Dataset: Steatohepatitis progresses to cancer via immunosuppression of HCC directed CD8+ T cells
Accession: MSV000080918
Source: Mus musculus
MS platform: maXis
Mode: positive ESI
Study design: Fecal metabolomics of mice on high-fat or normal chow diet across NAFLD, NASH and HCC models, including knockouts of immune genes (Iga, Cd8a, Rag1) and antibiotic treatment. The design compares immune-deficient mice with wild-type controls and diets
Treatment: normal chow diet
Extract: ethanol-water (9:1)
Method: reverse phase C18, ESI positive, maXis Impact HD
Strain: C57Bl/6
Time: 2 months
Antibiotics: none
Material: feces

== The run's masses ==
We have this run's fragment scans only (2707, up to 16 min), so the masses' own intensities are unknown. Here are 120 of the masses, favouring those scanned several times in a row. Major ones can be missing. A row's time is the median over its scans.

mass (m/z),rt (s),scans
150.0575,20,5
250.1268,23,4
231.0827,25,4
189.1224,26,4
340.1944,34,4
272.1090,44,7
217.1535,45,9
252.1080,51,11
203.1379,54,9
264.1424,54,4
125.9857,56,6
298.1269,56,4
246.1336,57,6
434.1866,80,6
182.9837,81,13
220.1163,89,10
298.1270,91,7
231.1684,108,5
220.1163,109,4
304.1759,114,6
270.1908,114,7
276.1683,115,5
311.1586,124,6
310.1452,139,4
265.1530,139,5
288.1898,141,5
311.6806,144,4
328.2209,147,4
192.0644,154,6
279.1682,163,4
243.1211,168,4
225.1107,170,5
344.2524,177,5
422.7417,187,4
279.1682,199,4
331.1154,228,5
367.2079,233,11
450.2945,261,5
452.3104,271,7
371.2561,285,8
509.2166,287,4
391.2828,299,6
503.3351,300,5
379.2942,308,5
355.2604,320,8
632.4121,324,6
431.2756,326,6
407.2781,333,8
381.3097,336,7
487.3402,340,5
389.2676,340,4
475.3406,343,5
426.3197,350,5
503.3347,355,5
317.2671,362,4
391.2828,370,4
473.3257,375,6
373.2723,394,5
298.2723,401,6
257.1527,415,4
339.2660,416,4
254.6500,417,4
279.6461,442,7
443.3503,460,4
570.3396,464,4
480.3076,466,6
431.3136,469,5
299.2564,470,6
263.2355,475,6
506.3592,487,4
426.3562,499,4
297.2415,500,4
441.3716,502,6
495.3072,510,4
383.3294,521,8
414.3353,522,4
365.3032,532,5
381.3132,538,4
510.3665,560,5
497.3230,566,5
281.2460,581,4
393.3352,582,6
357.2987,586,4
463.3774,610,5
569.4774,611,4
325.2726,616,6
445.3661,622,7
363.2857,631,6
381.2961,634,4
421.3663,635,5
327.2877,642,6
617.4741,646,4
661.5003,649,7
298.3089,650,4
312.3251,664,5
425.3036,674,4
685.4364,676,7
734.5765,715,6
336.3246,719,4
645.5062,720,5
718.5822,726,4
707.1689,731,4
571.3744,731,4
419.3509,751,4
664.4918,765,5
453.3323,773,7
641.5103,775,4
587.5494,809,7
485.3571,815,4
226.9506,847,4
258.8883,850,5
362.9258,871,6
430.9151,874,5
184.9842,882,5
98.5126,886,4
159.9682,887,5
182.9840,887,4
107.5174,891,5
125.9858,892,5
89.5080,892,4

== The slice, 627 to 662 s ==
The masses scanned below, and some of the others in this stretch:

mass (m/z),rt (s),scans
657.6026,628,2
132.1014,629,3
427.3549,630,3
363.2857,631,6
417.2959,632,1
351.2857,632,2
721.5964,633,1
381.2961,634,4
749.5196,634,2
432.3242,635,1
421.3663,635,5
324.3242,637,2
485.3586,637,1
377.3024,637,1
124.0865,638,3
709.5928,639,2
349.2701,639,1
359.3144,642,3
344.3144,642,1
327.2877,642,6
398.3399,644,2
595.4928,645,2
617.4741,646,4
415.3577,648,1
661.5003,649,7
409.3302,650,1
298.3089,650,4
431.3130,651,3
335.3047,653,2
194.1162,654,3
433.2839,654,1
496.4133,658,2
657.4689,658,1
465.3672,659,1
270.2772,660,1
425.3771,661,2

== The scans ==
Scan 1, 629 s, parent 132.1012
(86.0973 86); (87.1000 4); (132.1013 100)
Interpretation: Tentatively Leucine, CC(C)CC(N)C(=O)O or a related isomer (C6H13NO2, [M+H]+). Class: Carboxylic acids and derivatives.
Peak assignments:
132.1013 C6H14NO2+ (precursor)
86.0973 C5H12N+ (CH2O2 lost)

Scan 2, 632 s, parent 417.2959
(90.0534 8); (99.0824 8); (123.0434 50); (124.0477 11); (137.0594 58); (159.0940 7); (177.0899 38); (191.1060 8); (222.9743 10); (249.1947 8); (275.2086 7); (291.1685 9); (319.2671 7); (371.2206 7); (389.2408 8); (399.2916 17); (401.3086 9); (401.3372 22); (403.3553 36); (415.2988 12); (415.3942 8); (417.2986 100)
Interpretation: Small ions: 90.0534 C3H8NO2+.

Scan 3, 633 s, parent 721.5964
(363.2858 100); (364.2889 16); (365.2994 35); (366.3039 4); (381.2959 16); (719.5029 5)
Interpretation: Best ion formula, uncertain: C44H81O7+. A better scan would help confirm this.
Peak assignments:
381.2959 C23H41O4+
363.2858 C23H39O3+

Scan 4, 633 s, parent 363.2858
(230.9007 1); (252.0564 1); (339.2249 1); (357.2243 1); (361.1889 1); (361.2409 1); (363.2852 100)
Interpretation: Best ion formula, uncertain: C21H40NaO3+. Another ion of the same compound would help confirm this.

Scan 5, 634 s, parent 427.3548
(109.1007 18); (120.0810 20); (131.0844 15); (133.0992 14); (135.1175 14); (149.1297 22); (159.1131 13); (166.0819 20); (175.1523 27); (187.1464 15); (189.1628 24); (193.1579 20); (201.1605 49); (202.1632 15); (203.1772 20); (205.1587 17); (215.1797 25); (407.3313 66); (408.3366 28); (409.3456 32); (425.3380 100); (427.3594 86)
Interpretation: Neutral losses: H2O to 409.3456. Small ions: 135.1175 C10H15+, 120.0810 C8H10N+, 109.1007 C8H13+. Possible markers: 120.0810 (phenylalanine immonium).

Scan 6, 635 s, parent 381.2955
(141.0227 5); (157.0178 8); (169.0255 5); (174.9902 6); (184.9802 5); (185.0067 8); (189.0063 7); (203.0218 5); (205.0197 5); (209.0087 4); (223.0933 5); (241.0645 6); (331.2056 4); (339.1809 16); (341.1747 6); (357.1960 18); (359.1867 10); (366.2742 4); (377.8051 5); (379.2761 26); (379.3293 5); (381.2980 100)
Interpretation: Best ion formula, uncertain: C21H42NaO4+. A better scan would help confirm this.

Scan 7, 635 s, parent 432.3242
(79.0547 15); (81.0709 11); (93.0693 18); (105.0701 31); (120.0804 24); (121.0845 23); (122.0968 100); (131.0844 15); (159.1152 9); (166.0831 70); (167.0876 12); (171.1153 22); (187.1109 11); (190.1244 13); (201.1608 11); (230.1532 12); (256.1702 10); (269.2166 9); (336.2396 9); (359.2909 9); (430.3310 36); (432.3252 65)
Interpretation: Best ion formula, uncertain: C30H42NO+.
Peak assignments:
432.3252 C30H42NO+ (precursor)
256.1702 C17H22NO+ (C13H20 lost)
230.1532 C15H20NO+
187.1109 C13H15O+
171.1153 C13H15+
159.1152 C12H15+
131.0844 C10H11+
122.0968 C8H12N+
120.0804 C8H10N+
105.0701 C8H9+
93.0693 C7H9+
81.0709 C6H9+
79.0547 C6H7+

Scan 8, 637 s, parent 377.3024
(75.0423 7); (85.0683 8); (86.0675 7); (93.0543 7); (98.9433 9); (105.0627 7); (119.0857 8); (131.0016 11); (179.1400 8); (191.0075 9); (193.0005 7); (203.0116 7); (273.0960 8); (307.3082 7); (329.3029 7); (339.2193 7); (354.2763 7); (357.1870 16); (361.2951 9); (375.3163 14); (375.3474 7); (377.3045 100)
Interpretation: Best ion formula, uncertain: C24H41O3+. A better scan would help confirm this.

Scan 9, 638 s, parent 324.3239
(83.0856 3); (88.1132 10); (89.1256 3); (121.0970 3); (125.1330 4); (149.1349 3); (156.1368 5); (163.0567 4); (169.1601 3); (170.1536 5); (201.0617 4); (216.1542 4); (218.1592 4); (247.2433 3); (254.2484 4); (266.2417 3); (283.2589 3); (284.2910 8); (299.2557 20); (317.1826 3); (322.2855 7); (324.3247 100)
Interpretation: Best ion formula, uncertain: C21H42NO+. A better scan would help confirm this.

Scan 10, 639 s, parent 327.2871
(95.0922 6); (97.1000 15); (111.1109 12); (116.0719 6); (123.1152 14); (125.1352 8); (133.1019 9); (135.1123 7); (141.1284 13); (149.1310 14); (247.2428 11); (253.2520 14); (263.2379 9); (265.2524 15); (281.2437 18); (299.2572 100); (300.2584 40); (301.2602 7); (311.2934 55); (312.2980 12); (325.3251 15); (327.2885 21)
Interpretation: Best ion formula, uncertain: C20H39O3+.
Peak assignments:
327.2885 C20H39O3+ (precursor)
299.2572 C18H35O3+ (C2H4 lost)
265.2524 C18H33O+ (C2H6O2 lost)
263.2379 C18H31O+
253.2520 C17H33O+ (C3H6O2 lost)
247.2428 C18H31+
149.1310 C11H17+
133.1019 C10H13+
123.1152 C9H15+
97.1000 C7H13+

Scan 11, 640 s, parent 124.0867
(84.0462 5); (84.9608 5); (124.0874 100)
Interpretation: Ion formula C6H10N3+; adduct and structure open. A better scan would help confirm this.

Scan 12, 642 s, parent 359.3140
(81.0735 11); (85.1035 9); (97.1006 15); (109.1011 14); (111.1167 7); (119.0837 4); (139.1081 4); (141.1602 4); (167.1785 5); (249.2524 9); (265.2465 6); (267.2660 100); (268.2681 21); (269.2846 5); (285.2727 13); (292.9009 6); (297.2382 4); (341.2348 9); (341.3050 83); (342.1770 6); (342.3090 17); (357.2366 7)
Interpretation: A weak lead: MG 18:0, C21H42O4, [M+H]+.
Peak assignments:
341.3050 C21H41O3+ (H2O lost)
269.2846 C18H37O+ (C3H6O3 lost)
267.2660 C18H35O+ (C3H8O3 lost)
167.1785 C12H23+ (C9H20O4 lost)
119.0837 C9H11+
111.1167 C8H15+
109.1011 C8H13+
97.1006 C7H13+

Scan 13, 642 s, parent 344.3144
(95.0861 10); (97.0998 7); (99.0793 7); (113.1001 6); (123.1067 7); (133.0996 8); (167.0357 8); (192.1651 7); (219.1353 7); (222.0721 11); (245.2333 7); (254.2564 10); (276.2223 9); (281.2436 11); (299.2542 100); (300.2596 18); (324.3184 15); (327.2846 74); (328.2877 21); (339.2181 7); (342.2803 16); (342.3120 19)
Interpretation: Ion formula C20H42NO3+; adduct and structure open. A better scan would help confirm this. Much of the strong signal is not assigned to this ion.

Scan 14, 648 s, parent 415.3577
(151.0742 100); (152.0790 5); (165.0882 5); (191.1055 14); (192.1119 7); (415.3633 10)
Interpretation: Best ion formula, uncertain: C28H47O2+. A better scan would help confirm this.
Chance of each structure for C28H46O2 [M+H]+:
CC(C)=CCCC(C)CCCC(C)CCCC1(C)CCc2cc(O)c(C)c(C)c2O1 (11%)
CC(=CCCC(C)CCCC1(C)CCc2cc(O)c(C)c(C)c2O1)CCCC(C)C (10%)
CC(=CCCC1(C)CCc2cc(O)c(C)c(C)c2O1)CCCC(C)CCCC(C)C (10%)
CC(=CCCC(C)CCCC1(C)CCc2c(C)c(O)cc(C)c2O1)CCCC(C)C (7%)
CC(C)=CCCC(C)CCCC(C)CCCC1(C)CCc2c(C)c(O)cc(C)c2O1 (6%)
none of these (56%)
Peak assignments:
191.1055 C12H15O2+
151.0742 C9H11O2+

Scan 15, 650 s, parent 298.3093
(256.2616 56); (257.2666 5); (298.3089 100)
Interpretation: Likely formula C19H39NO ([M+H]+, ion C19H40NO+). Class: Fatty Acyls. A better scan would help confirm this.
Peak assignments:
298.3089 C19H40NO+ (precursor)
256.2616 C16H34NO+ (C3H6 lost)

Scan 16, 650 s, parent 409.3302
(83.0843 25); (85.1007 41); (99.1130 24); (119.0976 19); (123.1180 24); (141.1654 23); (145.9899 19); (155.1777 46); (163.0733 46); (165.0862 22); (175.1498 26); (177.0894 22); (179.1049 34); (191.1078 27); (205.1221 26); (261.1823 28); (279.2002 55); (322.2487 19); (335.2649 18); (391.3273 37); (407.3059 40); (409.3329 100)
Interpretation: Best ion formula, uncertain: C25H45O4+. A better scan would help confirm this.

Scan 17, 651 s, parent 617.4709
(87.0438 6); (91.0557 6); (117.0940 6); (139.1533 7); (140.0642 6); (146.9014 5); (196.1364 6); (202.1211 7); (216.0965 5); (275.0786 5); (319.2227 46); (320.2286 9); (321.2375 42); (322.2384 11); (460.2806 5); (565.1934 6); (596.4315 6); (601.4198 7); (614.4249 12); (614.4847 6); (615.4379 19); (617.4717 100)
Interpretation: Best ion formula, uncertain: C36H66NaO6+. A better scan would help confirm this.

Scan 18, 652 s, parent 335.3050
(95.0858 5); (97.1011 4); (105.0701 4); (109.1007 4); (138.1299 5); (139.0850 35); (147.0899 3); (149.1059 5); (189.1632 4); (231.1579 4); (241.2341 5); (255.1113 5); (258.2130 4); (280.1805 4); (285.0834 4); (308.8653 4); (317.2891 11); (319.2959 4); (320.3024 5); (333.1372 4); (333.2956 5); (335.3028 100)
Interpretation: Best ion formula, uncertain: C21H39N2O+. A better scan would help confirm this.

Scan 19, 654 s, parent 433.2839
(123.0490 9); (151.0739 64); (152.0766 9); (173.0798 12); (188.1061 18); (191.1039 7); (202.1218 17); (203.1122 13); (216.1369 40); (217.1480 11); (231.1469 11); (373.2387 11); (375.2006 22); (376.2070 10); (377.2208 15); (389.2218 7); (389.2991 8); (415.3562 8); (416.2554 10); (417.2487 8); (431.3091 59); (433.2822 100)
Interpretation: Best ion formula, uncertain: C28H37N2O2+.
Chance of each structure for C28H36N2O2 [M+H]+:
CCOc1ccc2c(c1)C(C)=CC(C)(C)N2c1cc(OCC)cc2c1NC(C)(C)C=C2C (38%)
none of these (62%)
Peak assignments:
433.2822 C28H37N2O2+ (precursor)
417.2487 C27H33N2O2+ (CH4 lost)
416.2554 C28H34NO2+ (NH3 lost)
389.2218 C25H29N2O2+ (C3H8 lost)
377.2208 C24H29N2O2+ (C4H8 lost)
231.1469 C14H19N2O+
216.1369 C14H18NO+
202.1218 C13H16NO+
188.1061 C12H14NO+
151.0739 C9H11O2+

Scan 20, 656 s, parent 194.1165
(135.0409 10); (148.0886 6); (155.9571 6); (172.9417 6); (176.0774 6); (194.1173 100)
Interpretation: Best ion formula, uncertain: C11H16NO2+.

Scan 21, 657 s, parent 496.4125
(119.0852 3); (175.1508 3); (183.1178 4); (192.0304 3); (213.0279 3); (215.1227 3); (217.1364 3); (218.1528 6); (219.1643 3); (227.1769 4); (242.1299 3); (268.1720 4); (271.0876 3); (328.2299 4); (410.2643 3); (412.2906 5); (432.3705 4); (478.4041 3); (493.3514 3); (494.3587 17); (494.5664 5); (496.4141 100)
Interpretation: Neutral losses: H2O to 478.4041. Small ions: 119.0852 C9H11+.

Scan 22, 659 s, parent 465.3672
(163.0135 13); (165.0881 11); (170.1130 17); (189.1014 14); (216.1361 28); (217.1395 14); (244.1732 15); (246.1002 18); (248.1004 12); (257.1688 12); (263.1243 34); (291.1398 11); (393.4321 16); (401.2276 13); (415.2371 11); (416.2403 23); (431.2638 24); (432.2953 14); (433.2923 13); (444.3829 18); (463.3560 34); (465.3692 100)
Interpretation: Best ion formula, uncertain: C30H50NaO2+. Another ion of the same compound would help confirm this.

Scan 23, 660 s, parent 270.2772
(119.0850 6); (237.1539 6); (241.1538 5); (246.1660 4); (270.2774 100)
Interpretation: Best ion formula, uncertain: C17H36NO+. A better scan would help confirm this.

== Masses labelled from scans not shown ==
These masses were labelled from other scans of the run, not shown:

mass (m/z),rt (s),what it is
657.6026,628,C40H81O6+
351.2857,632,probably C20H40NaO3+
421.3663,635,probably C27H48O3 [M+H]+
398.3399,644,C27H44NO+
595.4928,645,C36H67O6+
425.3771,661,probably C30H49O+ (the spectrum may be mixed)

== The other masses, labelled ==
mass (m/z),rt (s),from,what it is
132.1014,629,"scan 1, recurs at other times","tentatively Leucine or an isomer, C6H13NO2 [M+H]+ (perhaps background, or a peak's tail)"
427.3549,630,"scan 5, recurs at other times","unknown (perhaps background, or a peak's tail)"
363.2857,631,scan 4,tentatively C21H40NaO3+
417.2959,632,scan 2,unknown
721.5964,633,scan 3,tentatively C44H81O7+
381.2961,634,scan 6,tentatively C21H42NaO4+
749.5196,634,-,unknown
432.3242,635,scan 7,tentatively C30H42NO+
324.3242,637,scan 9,tentatively C21H42NO+
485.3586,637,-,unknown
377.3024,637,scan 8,tentatively C24H41O3+
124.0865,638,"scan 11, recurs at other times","probably C6H10N3+ (perhaps background, or a peak's tail)"
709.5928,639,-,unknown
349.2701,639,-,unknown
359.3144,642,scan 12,"tentatively MG 18:0, C21H42O4 [M+H]+"
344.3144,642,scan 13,probably C20H42NO3+ (the spectrum may be mixed)
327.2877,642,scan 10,tentatively C20H39O3+
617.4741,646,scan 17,tentatively C36H66NaO6+
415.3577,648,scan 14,tentatively C28H47O2+
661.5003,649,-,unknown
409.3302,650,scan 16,tentatively C25H45O4+
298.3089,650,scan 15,probably C19H39NO [M+H]+
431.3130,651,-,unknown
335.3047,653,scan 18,tentatively C21H39N2O+
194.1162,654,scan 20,tentatively C11H16NO2+
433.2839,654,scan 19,tentatively C28H37N2O2+
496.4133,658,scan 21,unknown
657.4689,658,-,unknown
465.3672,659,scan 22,tentatively C30H50NaO2+
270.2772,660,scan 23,tentatively C17H36NO+